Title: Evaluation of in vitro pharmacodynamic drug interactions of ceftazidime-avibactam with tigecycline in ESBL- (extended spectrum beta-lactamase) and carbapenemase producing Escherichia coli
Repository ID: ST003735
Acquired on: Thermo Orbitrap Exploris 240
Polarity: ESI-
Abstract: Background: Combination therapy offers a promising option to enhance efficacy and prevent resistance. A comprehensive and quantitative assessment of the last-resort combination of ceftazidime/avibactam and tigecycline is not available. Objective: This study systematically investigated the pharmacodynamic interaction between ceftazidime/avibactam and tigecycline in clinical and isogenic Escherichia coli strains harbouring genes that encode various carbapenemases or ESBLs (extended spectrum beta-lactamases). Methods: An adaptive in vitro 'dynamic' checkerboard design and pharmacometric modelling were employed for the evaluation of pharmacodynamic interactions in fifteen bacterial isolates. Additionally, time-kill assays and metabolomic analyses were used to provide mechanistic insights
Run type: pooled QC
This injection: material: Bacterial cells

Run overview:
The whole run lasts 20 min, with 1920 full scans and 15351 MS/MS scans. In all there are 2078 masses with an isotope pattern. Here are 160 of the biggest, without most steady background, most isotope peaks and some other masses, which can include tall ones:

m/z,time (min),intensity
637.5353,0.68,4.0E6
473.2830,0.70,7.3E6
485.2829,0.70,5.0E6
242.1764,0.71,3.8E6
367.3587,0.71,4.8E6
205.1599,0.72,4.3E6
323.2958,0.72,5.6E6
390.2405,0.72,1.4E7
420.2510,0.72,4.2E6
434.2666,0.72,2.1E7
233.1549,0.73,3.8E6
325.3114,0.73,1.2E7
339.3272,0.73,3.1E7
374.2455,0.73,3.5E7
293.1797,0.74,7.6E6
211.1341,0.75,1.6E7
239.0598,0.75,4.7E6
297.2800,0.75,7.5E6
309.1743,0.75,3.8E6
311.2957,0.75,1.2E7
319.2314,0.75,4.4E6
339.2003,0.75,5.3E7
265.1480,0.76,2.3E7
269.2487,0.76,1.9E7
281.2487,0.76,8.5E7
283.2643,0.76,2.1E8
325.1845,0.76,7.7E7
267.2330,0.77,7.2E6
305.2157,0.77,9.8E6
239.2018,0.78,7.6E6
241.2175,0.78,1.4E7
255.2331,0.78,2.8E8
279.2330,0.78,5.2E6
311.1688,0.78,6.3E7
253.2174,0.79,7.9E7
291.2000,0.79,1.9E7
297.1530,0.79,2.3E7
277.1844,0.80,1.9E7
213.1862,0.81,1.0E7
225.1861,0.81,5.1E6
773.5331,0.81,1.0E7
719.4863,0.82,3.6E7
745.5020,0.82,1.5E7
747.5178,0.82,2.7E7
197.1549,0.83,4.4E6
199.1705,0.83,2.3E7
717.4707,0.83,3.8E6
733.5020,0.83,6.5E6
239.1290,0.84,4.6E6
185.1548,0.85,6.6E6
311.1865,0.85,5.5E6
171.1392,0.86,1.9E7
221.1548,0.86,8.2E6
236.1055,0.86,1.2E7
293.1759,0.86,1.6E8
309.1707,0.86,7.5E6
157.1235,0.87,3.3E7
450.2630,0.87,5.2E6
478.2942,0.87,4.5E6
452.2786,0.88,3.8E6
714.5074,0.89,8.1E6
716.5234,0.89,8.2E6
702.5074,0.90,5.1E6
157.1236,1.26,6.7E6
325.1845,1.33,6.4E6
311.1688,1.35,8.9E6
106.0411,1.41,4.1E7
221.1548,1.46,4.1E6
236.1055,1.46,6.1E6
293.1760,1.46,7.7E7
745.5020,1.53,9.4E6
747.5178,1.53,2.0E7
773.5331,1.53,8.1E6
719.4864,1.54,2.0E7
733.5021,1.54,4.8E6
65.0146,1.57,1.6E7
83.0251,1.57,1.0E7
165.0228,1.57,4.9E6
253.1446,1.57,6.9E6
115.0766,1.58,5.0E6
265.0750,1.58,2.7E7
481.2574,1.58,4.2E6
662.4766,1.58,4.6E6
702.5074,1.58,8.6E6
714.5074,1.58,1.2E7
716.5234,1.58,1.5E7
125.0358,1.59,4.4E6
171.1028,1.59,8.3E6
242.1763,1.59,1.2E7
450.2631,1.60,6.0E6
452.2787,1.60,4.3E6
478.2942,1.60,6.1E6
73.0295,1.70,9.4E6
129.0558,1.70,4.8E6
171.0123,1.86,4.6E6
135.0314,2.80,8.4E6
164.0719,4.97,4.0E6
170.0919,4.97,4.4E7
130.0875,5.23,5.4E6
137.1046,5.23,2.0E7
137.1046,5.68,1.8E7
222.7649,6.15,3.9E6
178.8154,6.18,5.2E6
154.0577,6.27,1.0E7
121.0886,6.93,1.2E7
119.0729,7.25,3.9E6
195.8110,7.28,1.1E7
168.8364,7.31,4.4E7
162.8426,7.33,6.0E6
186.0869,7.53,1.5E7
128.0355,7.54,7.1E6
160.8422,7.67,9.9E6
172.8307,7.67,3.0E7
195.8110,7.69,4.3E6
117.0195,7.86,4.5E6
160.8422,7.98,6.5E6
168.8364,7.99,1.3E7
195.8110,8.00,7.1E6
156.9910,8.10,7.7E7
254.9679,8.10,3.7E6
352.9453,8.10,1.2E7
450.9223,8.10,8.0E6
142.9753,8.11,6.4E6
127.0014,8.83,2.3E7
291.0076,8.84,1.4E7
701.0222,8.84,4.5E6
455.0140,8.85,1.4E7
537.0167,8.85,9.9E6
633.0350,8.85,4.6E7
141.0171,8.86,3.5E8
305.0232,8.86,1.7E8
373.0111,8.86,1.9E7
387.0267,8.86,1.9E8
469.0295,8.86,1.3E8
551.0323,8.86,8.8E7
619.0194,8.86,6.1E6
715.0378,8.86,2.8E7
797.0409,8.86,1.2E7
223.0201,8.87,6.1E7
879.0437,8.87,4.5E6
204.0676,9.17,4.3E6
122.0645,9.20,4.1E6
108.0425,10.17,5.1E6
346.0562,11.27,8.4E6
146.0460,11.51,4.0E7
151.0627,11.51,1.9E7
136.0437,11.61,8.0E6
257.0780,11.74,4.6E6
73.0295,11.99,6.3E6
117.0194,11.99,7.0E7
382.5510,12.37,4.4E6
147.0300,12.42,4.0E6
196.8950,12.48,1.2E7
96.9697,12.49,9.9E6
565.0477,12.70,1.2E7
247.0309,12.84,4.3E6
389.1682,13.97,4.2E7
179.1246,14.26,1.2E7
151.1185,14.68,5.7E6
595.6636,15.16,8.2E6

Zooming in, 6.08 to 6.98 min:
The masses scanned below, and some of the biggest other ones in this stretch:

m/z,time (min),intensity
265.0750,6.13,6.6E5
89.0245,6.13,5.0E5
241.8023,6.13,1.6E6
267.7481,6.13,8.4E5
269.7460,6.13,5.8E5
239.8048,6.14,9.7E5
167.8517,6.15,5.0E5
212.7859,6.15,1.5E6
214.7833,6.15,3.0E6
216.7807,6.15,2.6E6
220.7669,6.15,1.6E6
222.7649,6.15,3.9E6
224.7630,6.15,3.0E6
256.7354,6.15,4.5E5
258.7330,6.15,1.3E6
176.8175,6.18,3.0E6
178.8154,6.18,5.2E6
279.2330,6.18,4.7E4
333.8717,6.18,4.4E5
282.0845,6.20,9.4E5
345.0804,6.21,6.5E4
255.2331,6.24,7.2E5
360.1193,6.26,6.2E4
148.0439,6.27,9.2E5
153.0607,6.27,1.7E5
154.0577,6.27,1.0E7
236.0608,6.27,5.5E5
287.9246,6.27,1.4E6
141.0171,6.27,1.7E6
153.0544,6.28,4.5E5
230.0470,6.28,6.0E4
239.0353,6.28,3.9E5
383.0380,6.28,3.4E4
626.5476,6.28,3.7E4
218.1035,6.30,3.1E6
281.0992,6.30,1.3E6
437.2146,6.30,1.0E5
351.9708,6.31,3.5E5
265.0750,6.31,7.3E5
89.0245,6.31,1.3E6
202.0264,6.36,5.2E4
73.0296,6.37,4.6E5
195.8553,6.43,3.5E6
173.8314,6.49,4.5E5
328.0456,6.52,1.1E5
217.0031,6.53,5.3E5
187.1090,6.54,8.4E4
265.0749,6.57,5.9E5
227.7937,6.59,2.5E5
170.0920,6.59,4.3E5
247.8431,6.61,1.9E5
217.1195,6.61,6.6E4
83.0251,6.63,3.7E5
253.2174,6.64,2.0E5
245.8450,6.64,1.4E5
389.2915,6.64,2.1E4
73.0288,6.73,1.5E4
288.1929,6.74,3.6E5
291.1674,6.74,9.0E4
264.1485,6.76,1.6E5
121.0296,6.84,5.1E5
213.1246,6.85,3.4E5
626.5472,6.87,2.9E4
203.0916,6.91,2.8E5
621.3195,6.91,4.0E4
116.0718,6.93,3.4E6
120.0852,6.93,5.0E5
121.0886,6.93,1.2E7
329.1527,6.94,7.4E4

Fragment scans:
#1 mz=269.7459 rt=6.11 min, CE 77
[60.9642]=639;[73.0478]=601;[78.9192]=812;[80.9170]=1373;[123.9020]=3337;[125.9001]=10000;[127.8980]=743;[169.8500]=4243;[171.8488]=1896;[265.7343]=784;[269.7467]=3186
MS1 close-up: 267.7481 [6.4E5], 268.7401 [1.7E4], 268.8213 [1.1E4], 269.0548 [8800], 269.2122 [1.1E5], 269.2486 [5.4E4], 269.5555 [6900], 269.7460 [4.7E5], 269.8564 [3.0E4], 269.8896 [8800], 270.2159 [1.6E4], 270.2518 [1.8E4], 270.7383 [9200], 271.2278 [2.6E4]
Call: Reads as inorganic or metal-containing ion.

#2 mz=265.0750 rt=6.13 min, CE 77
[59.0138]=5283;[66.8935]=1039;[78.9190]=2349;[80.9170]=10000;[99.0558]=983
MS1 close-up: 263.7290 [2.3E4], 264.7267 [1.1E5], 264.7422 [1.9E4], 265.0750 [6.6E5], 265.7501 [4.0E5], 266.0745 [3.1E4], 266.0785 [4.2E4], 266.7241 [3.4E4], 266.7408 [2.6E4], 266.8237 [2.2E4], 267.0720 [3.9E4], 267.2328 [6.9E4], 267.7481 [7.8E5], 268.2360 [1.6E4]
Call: Best ion formula, uncertain: C10H17O6S-. This scan alone may not settle the call. Much of the strong signal is not assigned to this ion.

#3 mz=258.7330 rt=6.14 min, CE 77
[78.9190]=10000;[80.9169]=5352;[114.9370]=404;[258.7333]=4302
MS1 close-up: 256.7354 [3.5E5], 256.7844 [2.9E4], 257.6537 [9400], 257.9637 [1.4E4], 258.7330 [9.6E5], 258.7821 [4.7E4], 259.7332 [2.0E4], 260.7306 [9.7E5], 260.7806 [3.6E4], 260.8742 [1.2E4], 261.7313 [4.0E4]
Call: Reads as inorganic or metal-containing ion. This scan alone may not settle the call.

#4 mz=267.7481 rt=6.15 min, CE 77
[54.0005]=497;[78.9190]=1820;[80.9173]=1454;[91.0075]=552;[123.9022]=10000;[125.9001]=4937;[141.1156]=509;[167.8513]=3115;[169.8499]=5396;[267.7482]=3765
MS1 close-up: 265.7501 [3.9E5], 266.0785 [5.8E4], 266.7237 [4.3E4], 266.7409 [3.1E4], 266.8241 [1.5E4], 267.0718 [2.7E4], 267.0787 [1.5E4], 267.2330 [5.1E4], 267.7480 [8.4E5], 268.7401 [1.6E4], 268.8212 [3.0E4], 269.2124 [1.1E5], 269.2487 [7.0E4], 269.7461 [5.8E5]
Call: Reads as inorganic or metal-containing ion.

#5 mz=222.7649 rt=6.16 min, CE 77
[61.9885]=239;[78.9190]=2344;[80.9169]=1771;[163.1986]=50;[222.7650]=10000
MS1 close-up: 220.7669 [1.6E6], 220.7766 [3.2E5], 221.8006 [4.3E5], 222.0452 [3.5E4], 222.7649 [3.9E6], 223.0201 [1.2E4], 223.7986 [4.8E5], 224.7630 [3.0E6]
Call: Reads as inorganic or metal-containing ion. This scan alone may not settle the call.

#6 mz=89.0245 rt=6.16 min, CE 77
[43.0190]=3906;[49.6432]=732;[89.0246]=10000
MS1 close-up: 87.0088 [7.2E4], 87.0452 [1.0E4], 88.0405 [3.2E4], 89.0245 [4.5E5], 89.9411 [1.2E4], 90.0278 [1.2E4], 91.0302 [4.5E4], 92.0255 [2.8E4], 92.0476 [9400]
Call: Ion formula C3H5O3-; adduct and structure open. This scan alone may not settle the call.
Peaks: 89.0246 C3H5O3- precursor | 43.0190 C2H3O- loss of CH2O2

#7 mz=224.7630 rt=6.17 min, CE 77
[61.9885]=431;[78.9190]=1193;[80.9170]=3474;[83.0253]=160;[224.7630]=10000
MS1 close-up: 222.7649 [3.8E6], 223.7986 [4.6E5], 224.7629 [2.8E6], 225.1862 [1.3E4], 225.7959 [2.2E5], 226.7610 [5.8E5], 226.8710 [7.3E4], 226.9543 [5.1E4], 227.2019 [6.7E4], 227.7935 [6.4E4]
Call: Reads as inorganic or metal-containing ion.

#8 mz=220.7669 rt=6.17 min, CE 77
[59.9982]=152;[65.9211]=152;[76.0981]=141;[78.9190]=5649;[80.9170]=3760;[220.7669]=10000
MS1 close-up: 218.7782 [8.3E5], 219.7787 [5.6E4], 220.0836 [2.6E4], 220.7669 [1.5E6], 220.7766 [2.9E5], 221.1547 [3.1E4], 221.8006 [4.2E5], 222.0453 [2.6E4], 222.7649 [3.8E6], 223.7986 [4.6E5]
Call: Reads as inorganic or metal-containing ion.

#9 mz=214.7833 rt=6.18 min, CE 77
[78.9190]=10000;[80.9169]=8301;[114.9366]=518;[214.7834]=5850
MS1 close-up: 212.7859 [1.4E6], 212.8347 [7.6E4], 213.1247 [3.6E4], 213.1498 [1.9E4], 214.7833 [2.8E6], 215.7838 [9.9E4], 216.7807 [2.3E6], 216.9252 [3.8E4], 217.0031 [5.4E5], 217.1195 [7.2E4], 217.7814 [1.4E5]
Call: Reads as inorganic or metal-containing ion.

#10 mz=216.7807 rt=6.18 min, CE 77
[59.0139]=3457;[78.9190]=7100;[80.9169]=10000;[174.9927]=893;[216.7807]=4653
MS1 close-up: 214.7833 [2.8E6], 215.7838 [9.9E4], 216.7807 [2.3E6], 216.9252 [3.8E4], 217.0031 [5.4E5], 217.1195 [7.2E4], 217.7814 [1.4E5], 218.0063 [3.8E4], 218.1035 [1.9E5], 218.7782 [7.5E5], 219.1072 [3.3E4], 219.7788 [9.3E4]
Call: Reads as inorganic or metal-containing ion.

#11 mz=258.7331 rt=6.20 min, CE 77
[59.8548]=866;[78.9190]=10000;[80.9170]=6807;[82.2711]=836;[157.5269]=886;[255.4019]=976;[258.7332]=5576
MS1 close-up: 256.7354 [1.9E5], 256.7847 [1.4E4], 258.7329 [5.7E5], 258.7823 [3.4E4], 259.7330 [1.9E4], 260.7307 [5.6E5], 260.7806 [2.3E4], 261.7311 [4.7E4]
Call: Reads as inorganic or metal-containing ion. This scan alone may not settle the call.

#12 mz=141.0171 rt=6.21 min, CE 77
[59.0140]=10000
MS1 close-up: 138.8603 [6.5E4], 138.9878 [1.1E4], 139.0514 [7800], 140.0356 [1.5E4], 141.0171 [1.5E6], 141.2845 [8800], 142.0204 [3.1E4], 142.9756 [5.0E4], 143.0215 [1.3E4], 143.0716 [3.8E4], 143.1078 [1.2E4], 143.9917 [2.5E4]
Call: Best ion formula, uncertain: C4H6NaO4-. This ion alone may not settle the call.
Peaks: 59.0140 C2H3O2- loss of C2H3NaO2

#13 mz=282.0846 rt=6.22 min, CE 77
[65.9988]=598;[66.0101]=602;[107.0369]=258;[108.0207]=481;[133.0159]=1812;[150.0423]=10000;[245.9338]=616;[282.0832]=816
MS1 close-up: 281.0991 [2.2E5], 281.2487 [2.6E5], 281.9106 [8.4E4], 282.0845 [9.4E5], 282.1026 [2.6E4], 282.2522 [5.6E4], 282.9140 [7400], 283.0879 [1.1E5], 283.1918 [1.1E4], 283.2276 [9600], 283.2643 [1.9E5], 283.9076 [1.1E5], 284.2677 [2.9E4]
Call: Likely Guanosine, Nc1nc2c(ncn2C2OC(CO)C(O)C2O)c(=O)[nH]1 (C10H13N5O5, [M-H]-).
Peaks: 282.0832 C10H12N5O5- precursor | 150.0423 C5H4N5O- (*n1cnc2c(=O)[nH]c(N)nc21) | 108.0207 C4H2N3O- | 65.9988 C3NO-
Candidates for C10H13N5O5 [M-H]-, with the chance of each: Guanosine, Nc1nc2c(ncn2C2OC(CO)C(O)C2O)c(=O)[nH]1 83% | not listed 17%

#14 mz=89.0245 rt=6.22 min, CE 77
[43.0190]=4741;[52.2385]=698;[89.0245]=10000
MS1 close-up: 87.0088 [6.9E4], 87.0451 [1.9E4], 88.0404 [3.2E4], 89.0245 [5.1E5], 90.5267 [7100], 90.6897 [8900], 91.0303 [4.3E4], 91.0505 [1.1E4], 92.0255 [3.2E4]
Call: Ion formula C3H5O3-; adduct and structure open. This scan alone may not settle the call.
Peaks: 89.0245 C3H5O3- precursor | 43.0190 C2H3O- loss of CH2O2

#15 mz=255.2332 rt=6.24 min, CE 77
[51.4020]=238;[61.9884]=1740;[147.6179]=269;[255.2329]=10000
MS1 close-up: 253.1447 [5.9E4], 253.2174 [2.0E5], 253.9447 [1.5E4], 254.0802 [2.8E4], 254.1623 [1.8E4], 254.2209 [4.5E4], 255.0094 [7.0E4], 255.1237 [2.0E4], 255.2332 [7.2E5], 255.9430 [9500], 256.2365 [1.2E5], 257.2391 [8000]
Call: Ion formula C16H31O2-; adduct and structure open. This scan alone may not settle the call.

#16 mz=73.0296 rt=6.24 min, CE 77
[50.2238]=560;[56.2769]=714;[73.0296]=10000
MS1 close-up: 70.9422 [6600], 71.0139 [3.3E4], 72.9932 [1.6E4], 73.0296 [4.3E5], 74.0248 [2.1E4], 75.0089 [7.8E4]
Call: Best ion formula, uncertain: C3H5O2-. This scan alone may not settle the call.

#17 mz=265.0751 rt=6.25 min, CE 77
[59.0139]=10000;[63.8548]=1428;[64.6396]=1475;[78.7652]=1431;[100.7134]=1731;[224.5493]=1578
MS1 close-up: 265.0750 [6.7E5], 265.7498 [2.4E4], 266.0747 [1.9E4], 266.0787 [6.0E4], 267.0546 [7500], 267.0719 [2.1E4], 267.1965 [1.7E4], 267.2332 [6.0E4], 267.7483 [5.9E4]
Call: Best ion formula, uncertain: C10H17O6S-. This scan alone may not settle the call.
Peaks: 59.0139 C2H3O2-

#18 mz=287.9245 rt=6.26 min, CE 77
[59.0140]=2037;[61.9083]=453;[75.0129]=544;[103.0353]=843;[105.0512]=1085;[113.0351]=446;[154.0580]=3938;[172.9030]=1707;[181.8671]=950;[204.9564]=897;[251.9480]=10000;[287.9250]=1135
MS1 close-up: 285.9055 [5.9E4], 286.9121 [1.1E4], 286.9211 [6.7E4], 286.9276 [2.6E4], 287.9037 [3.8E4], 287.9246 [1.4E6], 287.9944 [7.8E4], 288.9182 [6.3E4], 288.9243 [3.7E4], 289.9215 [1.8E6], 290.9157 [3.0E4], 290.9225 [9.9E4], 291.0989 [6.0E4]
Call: Neutral losses: HCl to 251.9480. No formula scored well. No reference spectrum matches.

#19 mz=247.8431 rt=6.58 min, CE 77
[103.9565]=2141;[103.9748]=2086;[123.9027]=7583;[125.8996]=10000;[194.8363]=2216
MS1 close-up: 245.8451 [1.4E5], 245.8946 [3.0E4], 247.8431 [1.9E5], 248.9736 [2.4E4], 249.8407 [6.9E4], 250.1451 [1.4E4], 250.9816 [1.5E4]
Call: Reads as inorganic or metal-containing ion. This scan alone may not settle the call.

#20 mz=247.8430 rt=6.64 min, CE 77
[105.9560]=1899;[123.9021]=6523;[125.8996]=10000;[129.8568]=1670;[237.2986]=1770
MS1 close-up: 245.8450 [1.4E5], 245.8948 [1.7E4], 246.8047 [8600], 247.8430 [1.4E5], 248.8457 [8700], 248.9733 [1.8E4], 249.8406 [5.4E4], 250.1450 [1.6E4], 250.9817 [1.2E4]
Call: Reads as inorganic or metal-containing ion.

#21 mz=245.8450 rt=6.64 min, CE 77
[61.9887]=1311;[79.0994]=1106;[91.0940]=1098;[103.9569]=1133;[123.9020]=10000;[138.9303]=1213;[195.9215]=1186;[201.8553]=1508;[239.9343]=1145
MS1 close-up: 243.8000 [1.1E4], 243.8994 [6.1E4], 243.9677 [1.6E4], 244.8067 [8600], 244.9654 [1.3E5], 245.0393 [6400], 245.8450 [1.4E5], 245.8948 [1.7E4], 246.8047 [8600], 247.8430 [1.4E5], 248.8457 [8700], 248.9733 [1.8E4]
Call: Reads as inorganic or metal-containing ion.

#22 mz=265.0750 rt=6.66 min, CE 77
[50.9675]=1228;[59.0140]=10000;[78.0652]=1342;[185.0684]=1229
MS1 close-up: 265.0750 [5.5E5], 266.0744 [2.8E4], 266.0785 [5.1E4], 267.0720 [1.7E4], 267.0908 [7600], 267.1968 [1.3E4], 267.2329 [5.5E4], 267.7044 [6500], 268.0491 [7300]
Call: C10H17O6S-; most likely C10H18O6S as [M-H]-. No structure assigned. This scan alone may not settle the call.
Peaks: 59.0140 C2H3O2-

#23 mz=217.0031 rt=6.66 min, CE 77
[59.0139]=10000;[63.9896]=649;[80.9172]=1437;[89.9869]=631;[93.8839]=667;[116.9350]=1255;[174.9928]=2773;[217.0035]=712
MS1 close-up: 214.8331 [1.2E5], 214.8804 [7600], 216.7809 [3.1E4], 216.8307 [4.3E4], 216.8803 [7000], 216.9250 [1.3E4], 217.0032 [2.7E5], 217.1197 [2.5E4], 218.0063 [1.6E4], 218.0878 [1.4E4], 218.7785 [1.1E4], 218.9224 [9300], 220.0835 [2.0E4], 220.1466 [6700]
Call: Best ion formula, uncertain: C4H9O8S-. This ion alone may not settle the call.
Peaks: 217.0035 C4H9O8S- precursor | 174.9928 C2H7O7S- loss of C2H2O | 59.0139 C2H3O2-

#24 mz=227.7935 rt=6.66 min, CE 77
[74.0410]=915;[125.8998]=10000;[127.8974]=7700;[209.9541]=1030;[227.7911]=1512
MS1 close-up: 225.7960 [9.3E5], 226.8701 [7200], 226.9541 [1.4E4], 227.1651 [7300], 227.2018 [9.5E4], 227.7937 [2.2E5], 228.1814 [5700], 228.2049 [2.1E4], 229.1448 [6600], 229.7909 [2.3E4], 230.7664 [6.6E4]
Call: Reads as inorganic or metal-containing ion.

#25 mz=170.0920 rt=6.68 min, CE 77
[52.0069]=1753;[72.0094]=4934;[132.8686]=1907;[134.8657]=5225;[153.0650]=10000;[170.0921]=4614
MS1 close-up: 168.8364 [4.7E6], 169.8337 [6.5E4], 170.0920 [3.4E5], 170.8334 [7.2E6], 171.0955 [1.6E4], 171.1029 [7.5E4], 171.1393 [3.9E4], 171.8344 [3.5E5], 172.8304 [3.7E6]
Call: Neutral losses: NH3 to 153.0650. No formula scored well. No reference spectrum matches.

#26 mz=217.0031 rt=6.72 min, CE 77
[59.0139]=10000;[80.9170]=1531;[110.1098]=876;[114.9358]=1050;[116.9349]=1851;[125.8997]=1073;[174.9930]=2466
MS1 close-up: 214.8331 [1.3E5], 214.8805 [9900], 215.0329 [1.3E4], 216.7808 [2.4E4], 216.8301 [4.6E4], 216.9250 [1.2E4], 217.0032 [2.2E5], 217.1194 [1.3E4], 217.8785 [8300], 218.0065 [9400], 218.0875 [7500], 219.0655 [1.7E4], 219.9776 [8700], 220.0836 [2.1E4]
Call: Best ion formula, uncertain: C4H9O8S-. This ion alone may not settle the call.
Peaks: 59.0139 C2H3O2-

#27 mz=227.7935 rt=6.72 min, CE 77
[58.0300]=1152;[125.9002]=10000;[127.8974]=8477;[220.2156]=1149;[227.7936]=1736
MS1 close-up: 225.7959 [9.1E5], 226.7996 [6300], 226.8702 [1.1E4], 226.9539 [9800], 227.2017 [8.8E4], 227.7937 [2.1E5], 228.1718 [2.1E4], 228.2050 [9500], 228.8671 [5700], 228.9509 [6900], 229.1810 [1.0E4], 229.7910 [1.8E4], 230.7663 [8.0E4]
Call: Reads as inorganic or metal-containing ion.

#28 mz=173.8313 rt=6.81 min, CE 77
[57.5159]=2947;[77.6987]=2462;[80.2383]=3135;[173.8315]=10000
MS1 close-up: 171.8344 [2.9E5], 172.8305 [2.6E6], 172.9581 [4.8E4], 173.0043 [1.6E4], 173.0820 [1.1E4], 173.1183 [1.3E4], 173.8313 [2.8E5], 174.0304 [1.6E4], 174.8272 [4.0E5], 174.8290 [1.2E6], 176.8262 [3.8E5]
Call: Reads as inorganic or metal-containing ion. This scan alone may not settle the call.

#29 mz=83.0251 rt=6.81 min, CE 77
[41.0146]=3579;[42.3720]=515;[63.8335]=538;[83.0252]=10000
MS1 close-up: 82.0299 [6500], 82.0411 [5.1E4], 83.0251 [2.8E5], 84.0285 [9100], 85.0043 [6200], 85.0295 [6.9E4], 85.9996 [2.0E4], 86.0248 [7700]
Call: Ion formula C3H3N2O-; adduct and structure open. This scan alone may not settle the call.

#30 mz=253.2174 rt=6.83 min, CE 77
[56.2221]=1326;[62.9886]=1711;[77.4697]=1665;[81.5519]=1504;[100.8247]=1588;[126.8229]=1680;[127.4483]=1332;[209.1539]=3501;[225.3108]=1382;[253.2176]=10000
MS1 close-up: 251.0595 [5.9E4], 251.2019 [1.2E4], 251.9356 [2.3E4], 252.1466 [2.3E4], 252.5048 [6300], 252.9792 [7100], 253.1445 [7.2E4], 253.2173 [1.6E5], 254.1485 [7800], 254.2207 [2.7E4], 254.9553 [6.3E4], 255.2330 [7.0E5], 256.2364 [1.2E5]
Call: Ion formula C16H29O2-; adduct and structure open. This scan alone may not settle the call.

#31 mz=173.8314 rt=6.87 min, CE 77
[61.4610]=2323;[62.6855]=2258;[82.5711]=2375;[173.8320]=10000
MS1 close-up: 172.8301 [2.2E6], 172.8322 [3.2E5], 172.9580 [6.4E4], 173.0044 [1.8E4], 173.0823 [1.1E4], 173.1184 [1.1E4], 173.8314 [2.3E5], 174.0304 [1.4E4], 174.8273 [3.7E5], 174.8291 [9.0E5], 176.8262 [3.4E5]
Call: Reads as inorganic or metal-containing ion. This scan alone may not settle the call.

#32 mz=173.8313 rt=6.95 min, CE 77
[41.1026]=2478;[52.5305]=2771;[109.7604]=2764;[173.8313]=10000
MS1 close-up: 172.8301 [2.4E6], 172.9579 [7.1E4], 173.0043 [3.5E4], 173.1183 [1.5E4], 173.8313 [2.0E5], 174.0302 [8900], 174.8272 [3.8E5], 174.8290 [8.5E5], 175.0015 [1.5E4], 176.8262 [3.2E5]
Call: Reads as inorganic or metal-containing ion. This scan alone may not settle the call.

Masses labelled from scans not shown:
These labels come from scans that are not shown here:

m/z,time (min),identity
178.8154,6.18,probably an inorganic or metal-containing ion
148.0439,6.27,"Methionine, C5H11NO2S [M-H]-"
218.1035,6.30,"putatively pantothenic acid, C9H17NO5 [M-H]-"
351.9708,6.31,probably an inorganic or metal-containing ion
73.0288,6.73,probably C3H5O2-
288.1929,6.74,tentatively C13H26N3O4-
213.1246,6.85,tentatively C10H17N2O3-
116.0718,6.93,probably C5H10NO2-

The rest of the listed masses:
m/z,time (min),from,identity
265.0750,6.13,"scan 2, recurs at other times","tentatively C10H17O6S- (the spectrum may be mixed) (perhaps background, or a peak's tail)"
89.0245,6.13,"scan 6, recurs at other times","probably C3H5O3- (perhaps background, or a peak's tail)"
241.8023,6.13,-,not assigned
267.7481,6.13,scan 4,probably an inorganic or metal-containing ion
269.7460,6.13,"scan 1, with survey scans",probably an isotope peak of 267.7481
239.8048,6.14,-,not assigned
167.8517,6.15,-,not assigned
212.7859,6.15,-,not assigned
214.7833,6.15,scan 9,probably an inorganic or metal-containing ion
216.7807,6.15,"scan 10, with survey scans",probably an isotope peak of 214.7833
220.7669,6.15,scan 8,probably an inorganic or metal-containing ion
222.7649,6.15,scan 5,probably an inorganic or metal-containing ion
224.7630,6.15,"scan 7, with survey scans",probably an isotope peak of 222.7649
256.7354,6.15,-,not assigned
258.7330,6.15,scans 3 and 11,probably an inorganic or metal-containing ion
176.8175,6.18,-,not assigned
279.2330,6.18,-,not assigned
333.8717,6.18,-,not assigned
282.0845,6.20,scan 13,"likely Guanosine, C10H13N5O5 [M-H]-"
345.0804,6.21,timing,probably [M+NO3]- of the molecule that gives 282.0845 (likely Guanosine)
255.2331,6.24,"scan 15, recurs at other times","probably C16H31O2- (perhaps background, or a peak's tail)"
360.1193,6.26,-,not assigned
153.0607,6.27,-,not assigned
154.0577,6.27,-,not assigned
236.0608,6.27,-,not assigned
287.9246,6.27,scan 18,not assigned
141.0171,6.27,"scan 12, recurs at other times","tentatively C4H6NaO4- (perhaps background, or a peak's tail)"
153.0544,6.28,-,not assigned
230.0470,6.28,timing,probably [M-H+CH3COONa]- of the molecule that gives 148.0439 (Methionine)
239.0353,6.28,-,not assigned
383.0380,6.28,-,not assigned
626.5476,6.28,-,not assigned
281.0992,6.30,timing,probably [M+NO3]- of the molecule that gives 218.1035 (putatively pantothenic acid)
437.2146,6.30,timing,probably [2M-H]- of the molecule that gives 218.1035 (putatively pantothenic acid)
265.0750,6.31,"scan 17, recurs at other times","tentatively C10H17O6S- (perhaps background, or a peak's tail)"
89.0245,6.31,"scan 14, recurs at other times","probably C3H5O3- (perhaps background, or a peak's tail)"
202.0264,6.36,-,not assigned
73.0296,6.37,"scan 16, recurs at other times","tentatively C3H5O2- (perhaps background, or a peak's tail)"
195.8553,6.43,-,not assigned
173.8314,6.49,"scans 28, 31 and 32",probably an inorganic or metal-containing ion
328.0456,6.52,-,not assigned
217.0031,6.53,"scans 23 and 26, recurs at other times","tentatively C4H9O8S- (perhaps background, or a peak's tail)"
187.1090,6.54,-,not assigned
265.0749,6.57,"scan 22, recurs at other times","probably C10H18O6S [M-H]- (perhaps background, or a peak's tail)"
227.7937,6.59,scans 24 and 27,probably an inorganic or metal-containing ion
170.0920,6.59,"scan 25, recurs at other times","not assigned (perhaps background, or a peak's tail)"
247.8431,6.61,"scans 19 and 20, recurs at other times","probably an inorganic or metal-containing ion (perhaps background, or a peak's tail)"
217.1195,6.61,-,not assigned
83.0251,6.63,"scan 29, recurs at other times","probably C3H3N2O- (perhaps background, or a peak's tail)"
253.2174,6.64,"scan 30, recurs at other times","probably C16H29O2- (perhaps background, or a peak's tail)"
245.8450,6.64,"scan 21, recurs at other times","probably an inorganic or metal-containing ion (perhaps background, or a peak's tail)"
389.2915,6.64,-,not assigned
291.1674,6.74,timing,probably [M+NO3]- of the molecule that gives 288.1929 (tentatively C11H23N3O2)
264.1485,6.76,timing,probably [M+Cl]- of the molecule that gives 288.1929 (tentatively C11H23N3O2)
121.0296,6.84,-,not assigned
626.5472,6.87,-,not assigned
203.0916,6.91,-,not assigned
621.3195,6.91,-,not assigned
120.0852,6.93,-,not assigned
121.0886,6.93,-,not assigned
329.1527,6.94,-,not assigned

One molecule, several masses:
- At 6.20 min, 2 masses probably come from one molecule, likely Guanosine (C10H13N5O5): 282.0845 [M-H]- and 345.0804 [M+NO3]-.
- At 6.27 min, 2 masses probably come from one molecule, Methionine (C5H11NO2S): 148.0439 [M-H]- and 230.0470 [M-H+CH3COONa]-.
- At 6.30 min, 3 masses probably come from one molecule, putatively pantothenic acid (C9H17NO5): 218.1035 [M-H]-, 281.0992 [M+NO3]- and 437.2146 [2M-H]-.
- At 6.74 min, 3 masses probably come from one molecule, C11H23N3O2: 288.1929 [M+CH3COO]-, 264.1485 [M+Cl]- and 291.1674 [M+NO3]-.